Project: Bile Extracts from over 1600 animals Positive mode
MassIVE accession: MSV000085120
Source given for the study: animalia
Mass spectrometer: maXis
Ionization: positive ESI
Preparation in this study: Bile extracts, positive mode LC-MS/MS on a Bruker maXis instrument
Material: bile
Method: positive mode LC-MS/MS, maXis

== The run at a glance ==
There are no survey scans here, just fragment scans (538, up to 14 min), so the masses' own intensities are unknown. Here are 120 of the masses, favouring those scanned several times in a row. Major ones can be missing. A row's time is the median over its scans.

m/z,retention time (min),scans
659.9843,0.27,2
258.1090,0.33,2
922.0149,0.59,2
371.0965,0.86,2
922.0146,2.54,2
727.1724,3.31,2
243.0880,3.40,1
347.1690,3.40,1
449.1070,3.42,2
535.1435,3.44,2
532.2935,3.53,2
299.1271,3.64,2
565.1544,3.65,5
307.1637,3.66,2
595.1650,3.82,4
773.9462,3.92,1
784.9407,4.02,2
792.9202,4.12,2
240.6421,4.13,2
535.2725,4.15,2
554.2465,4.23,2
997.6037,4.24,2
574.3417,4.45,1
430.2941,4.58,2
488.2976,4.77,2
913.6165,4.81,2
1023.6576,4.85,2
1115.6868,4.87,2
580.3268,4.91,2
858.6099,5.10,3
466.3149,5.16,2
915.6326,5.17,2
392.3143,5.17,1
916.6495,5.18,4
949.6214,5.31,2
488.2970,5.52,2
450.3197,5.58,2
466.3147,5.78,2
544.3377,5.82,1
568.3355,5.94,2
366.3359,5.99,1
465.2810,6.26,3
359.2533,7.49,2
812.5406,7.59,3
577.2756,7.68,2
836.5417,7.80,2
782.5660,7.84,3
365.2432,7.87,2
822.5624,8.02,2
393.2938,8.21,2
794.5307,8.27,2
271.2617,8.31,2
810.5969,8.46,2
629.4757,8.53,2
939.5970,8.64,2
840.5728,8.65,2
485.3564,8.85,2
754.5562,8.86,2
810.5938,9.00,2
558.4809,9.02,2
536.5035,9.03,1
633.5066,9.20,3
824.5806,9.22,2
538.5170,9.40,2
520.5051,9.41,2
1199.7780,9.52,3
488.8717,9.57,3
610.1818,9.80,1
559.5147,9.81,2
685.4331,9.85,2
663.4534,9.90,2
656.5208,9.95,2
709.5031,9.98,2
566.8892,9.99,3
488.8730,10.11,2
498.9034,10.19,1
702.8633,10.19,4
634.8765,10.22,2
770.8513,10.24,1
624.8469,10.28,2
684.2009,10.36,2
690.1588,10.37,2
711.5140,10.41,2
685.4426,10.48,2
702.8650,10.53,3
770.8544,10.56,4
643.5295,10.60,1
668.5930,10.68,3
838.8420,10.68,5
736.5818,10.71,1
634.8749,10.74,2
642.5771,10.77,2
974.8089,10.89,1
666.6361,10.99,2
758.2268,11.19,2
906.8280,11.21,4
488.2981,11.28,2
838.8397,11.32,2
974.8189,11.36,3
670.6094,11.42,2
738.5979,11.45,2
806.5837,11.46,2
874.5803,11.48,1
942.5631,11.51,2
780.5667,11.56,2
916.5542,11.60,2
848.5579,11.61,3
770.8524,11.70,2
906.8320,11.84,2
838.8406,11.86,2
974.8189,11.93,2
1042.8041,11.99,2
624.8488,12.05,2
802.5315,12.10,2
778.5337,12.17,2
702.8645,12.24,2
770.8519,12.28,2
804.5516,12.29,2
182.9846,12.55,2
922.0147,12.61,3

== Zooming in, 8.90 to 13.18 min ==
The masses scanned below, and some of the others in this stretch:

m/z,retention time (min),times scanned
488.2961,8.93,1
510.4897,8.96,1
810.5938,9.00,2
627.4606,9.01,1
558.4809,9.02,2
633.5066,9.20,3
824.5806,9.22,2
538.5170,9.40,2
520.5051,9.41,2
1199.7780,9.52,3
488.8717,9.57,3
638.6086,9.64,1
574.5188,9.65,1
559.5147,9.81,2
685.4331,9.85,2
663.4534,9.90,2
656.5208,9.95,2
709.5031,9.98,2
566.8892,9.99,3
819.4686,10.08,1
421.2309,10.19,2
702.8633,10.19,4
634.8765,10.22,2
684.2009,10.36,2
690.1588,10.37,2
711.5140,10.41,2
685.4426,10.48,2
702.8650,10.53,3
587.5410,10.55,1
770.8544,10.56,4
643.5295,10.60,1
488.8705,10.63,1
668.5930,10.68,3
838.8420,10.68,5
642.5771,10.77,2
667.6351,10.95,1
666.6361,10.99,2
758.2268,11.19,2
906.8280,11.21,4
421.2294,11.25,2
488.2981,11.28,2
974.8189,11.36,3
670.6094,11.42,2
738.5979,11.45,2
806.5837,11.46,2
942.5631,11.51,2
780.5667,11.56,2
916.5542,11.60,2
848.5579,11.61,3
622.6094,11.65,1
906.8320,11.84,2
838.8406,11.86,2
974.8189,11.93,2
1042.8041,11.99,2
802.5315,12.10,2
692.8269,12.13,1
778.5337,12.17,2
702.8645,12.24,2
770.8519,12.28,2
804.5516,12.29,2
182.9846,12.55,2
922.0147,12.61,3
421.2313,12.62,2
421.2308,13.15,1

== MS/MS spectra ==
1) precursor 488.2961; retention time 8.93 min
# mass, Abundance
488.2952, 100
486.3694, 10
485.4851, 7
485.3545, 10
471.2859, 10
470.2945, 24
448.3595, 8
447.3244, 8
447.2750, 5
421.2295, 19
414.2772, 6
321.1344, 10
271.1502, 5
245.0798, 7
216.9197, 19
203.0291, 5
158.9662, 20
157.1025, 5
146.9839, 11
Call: Composition C26H43NNaO6+; not identified further. A better scan would help confirm this.

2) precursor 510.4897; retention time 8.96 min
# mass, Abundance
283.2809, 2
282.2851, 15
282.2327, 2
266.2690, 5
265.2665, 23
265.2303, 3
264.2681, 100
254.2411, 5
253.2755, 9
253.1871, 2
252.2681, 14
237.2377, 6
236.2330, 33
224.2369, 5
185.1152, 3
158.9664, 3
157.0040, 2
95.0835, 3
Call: Tentatively the lipid Cer 32:1;O2 (C32H63NO3, [M+H]+). A better scan would help confirm this.
Peak assignments: 224.2369 C15H30N+; 252.2681 C17H34N+; 264.2681 C18H34N+

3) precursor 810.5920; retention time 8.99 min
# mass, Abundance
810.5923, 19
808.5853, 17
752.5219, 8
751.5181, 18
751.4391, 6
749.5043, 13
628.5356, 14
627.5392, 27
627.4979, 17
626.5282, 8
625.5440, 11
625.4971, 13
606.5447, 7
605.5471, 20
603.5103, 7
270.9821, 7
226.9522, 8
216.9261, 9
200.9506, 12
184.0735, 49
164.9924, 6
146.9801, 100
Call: Tentative composition C46H85NO8P+. A better scan would help confirm this.

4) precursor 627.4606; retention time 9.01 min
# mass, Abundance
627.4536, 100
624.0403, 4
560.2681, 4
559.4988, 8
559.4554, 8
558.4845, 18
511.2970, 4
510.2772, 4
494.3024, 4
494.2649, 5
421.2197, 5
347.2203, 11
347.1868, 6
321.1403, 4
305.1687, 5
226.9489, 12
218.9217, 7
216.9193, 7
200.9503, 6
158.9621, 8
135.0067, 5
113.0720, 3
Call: Tentative composition C37H64NaO6+. This ion alone may not settle the call.

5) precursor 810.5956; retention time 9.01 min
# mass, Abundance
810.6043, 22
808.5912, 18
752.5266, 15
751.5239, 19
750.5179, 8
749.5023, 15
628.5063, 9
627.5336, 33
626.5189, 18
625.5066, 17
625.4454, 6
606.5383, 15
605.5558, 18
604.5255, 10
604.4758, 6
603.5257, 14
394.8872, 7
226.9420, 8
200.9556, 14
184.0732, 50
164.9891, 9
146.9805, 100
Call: Tentative composition C46H85NO8P+.

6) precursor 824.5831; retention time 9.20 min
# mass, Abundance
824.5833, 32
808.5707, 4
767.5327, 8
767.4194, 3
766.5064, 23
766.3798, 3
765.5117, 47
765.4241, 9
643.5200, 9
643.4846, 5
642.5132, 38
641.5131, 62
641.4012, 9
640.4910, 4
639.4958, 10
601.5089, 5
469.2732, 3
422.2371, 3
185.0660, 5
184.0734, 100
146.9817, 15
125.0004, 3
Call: Likely the lipid PC 38:5;O (C46H82NO9P, [M+H]+). A better scan would help confirm this.
Peak assignments: 184.0734 C5H15NO4P+; 824.5833 precursor

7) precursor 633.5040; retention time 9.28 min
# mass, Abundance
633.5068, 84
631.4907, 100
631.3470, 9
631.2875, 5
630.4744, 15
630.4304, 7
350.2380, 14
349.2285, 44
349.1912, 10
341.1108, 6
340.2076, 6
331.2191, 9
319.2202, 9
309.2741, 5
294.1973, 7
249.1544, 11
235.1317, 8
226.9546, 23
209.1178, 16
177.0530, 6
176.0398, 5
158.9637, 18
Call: Composition C37H70NaO6+; not identified further. A better scan would help confirm this.

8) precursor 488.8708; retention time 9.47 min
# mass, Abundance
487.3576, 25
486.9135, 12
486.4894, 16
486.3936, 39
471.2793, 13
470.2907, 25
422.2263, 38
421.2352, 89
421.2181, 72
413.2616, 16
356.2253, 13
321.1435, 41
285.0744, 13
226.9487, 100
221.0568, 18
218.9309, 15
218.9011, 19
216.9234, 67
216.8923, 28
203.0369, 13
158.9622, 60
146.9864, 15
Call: Likely inorganic or metal-containing ion. A better scan would help confirm this.

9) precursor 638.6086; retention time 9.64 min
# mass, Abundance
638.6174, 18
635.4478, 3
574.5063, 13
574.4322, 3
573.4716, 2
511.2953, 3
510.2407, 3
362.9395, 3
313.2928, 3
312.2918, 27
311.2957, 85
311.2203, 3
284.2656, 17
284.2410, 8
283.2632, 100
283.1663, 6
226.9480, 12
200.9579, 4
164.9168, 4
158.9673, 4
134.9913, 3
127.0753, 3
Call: Tentative composition C40H80NO4+. A better scan would help confirm this.
Peak assignments: 283.2632 C18H35O2+; 311.2957 C20H39O2+

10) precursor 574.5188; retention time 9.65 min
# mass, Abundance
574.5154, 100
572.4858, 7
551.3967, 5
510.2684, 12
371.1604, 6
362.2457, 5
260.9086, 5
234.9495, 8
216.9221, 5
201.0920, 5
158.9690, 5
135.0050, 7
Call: Composition C35H69NNaO3+; not identified further. This ion alone may not settle the call.

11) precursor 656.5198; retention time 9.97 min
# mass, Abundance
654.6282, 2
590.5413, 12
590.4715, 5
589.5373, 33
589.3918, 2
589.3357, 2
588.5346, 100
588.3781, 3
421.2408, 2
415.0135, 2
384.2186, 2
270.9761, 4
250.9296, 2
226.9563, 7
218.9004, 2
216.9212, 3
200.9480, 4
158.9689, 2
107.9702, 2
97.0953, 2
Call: Likely inorganic or metal-containing ion.

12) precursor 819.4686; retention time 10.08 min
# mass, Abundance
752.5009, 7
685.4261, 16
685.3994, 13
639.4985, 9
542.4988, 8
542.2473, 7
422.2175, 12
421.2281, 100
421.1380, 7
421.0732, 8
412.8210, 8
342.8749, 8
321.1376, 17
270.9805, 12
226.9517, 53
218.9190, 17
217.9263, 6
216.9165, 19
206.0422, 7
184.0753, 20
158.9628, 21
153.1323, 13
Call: Composition C36H78NaO14P2+; not identified further. A better scan would help confirm this.

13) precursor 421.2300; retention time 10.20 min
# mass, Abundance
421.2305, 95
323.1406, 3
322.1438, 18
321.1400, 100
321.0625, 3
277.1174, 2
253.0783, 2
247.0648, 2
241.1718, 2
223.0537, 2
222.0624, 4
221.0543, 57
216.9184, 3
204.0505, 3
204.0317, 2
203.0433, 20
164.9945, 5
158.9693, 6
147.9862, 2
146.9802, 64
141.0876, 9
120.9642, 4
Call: Composition C18H39NaO7P+; not identified further. A better scan would help confirm this. Much of the strong signal is not assigned to this ion.

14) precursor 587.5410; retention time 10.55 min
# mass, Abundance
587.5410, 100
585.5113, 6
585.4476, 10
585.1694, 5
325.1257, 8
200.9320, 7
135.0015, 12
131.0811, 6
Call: Likely inorganic or metal-containing ion. A better scan would help confirm this.

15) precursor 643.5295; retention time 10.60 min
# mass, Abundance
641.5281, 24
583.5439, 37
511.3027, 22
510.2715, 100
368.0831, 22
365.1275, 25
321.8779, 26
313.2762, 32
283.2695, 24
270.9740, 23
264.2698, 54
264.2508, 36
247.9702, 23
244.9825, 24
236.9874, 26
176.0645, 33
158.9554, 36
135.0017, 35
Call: Tentative composition C41H71O5+. A better scan would help confirm this.

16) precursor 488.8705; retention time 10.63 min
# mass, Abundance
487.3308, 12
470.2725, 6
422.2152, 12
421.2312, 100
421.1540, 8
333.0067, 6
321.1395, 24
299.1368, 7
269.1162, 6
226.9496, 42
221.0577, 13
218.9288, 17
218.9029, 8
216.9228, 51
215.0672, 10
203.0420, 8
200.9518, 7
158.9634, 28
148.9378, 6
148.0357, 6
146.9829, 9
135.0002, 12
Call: Likely inorganic or metal-containing ion.

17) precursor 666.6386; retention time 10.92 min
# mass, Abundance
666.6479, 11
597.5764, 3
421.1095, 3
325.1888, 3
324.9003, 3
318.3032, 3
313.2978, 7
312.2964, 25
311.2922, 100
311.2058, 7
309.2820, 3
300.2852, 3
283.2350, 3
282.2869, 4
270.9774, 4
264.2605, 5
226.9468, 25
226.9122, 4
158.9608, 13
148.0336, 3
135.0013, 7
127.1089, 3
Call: [M]+ of C42H84NO4; a weak lead is dimethylbis[2-(octadecanoyloxy)ethyl]azanium, CCCCCCCCCCCCCCCCCC(=O)OCC[N+](C)(C)CCOC(=O)CCCCCCCCCCCCCCCCC or something close to it.
Peak assignments: 311.2922 C20H39O2+

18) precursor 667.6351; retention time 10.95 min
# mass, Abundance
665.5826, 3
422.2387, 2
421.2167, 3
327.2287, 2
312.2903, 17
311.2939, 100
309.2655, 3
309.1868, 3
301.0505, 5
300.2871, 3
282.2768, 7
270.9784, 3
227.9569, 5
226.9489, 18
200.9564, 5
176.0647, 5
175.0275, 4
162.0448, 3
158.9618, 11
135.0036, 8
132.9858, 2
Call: Tentative formulas, best first: C41H83N2O4+ 0.18. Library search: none.

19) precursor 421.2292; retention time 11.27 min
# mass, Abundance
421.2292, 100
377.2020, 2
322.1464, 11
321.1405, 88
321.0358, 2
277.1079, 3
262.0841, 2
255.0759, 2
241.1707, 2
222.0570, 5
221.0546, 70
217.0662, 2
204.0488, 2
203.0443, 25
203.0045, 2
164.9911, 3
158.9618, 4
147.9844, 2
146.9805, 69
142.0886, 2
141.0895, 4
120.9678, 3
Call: Ion C18H39NaO7P+, likely [M+Na]+ of C18H39O7P; structure open.
Peak assignments: 141.0895 C8H13O2+; 146.9805 C2H5NaO4P+; 203.0443 C6H13NaO4P+; 221.0546 C6H15NaO5P+; 421.2292 precursor
Chance of each structure for C18H39O7P [M+Na]+: Tri(butoxyethyl)phosphate, CCCCOCCOP(=O)(OCCOCCCC)OCCOCCCC, p=0.17; none of these, p=0.83

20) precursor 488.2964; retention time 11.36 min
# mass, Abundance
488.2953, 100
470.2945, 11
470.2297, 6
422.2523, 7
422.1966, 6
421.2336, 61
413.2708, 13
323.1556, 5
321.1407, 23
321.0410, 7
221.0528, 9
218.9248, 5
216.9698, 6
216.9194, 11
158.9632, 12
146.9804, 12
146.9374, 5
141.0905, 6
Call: Tentative composition C26H43NNaO6+. Class: Steroids and steroid derivatives. A better scan would help confirm this.
Peak assignments: 141.0905 C8H13O2+; 146.9804 C3HNO6+•; 488.2953 precursor

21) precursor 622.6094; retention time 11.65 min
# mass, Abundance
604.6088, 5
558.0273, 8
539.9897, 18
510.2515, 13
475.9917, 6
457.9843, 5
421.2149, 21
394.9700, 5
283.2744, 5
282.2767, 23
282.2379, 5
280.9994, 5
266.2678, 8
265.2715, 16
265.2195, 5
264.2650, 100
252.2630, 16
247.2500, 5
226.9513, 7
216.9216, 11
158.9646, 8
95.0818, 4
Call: Composition C40H80NO3+; not identified further. Much of the strong signal is not assigned to this ion.

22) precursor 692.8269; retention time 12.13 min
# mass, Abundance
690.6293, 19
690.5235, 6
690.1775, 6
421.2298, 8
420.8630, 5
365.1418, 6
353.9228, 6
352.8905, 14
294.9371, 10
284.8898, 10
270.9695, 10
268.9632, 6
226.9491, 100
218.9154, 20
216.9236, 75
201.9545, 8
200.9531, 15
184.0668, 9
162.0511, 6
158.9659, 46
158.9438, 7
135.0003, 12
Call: Likely inorganic or metal-containing ion.

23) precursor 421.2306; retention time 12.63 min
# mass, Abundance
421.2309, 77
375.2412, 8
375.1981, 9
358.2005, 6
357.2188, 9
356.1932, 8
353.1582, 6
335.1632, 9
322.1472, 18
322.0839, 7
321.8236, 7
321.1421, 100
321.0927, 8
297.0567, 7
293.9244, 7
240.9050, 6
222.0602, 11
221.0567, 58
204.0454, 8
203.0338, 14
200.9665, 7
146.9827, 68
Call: Tentatively Tri(butoxyethyl)phosphate, CCCCOCCOP(=O)(OCCOCCCC)OCCOCCCC (C18H39O7P, [M+Na]+).
Peak assignments: 146.9827 C4H4O4P+; 321.1421 C12H27NaO6P+; 421.2309 precursor
Chance of each structure for C18H39O7P [M+Na]+: Tri(butoxyethyl)phosphate, CCCCOCCOP(=O)(OCCOCCCC)OCCOCCCC, p=0.63; none of these, p=0.37

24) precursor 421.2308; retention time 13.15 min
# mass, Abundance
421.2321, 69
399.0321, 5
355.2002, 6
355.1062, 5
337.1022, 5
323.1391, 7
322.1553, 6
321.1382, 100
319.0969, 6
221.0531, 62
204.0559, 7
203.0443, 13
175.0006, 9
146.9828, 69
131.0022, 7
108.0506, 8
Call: Ion C18H39NaO7P+, likely [M+Na]+ of C18H39O7P; structure open.
Peak assignments: 146.9828 C4H4O4P+; 203.0443 C6H13NaO4P+; 221.0531 C6H15NaO5P+; 421.2321 precursor
Chance of each structure for C18H39O7P [M+Na]+: Tri(butoxyethyl)phosphate, CCCCOCCOP(=O)(OCCOCCCC)OCCOCCCC, p=0.17; none of these, p=0.83

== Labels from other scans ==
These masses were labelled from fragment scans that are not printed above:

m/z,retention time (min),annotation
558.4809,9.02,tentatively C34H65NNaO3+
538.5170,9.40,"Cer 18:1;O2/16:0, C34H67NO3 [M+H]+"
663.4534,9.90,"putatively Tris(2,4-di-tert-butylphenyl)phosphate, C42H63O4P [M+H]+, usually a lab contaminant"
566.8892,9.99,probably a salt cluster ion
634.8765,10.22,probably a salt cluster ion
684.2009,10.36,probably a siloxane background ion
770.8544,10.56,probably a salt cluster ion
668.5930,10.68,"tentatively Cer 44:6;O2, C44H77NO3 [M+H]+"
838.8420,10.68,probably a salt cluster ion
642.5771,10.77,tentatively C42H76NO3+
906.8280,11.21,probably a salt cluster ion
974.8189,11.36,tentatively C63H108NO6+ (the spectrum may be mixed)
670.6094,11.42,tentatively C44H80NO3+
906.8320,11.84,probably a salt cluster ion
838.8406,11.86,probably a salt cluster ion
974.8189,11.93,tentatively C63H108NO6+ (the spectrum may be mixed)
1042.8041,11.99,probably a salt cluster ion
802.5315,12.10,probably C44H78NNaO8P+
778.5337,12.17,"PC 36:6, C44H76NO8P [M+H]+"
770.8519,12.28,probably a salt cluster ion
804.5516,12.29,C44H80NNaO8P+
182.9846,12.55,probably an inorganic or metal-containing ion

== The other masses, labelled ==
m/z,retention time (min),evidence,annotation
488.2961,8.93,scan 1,probably C26H43NNaO6+
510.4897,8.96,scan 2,"tentatively Cer 32:1;O2, C32H63NO3 [M+H]+"
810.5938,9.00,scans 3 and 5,tentatively C46H85NO8P+
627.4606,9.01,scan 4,tentatively C37H64NaO6+
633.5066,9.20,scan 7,probably C37H70NaO6+
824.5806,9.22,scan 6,"likely PC 38:5;O, C46H82NO9P [M+H]+"
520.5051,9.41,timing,probably [M+H-H2O]+ of the molecule that gives 538.5170 (Cer 18:1;O2/16:0)
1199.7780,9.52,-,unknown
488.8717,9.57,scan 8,probably an inorganic or metal-containing ion
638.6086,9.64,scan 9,tentatively C40H80NO4+
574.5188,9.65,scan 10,probably C35H69NNaO3+
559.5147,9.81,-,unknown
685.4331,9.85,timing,"probably [M+Na]+ of the molecule that gives 663.4534 (putatively Tris(2,4-di-tert-butylphenyl)phosphate), usually a lab contaminant"
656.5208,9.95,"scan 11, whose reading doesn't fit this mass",unknown
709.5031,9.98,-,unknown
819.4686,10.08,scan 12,probably C36H78NaO14P2+
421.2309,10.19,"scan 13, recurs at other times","probably C18H39NaO7P+ (the spectrum may be mixed) (perhaps background, or a peak's tail)"
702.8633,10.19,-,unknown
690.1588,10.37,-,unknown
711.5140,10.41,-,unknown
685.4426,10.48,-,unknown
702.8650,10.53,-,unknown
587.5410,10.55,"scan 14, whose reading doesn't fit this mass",unknown
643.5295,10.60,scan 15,tentatively C41H71O5+
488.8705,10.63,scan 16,probably an inorganic or metal-containing ion
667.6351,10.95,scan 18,unknown
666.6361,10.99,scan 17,"tentatively dimethylbis[2-(octadecanoyloxy)ethyl]azanium or an isomer, C42H84NO4 [M]+, usually a lab contaminant"
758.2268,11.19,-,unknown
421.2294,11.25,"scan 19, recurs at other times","probably C18H39O7P [M+Na]+ (perhaps background, or a peak's tail)"
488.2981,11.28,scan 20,tentatively C26H43NNaO6+
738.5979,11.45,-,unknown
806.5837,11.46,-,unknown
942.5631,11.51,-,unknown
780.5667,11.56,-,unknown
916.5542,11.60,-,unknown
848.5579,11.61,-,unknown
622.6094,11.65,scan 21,probably C40H80NO3+ (the spectrum may be mixed)
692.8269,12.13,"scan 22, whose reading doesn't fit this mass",unknown
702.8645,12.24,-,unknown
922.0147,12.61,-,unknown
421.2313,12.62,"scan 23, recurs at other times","tentatively Tri(butoxyethyl)phosphate, C18H39O7P [M+Na]+, usually a lab contaminant (perhaps background, or a peak's tail)"
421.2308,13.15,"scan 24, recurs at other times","probably C18H39O7P [M+Na]+ (perhaps background, or a peak's tail)"

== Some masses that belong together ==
- At 9.40 min, 2 masses probably come from one molecule, Cer 18:1;O2/16:0 (C34H67NO3): 538.5170 [M+H]+ and 520.5051 [M+H-H2O]+.
- At 9.90 min, 2 masses probably come from one molecule, putatively Tris(2,4-di-tert-butylphenyl)phosphate (C42H63O4P), usually a lab contaminant: 663.4534 [M+H]+ and 685.4331 [M+Na]+.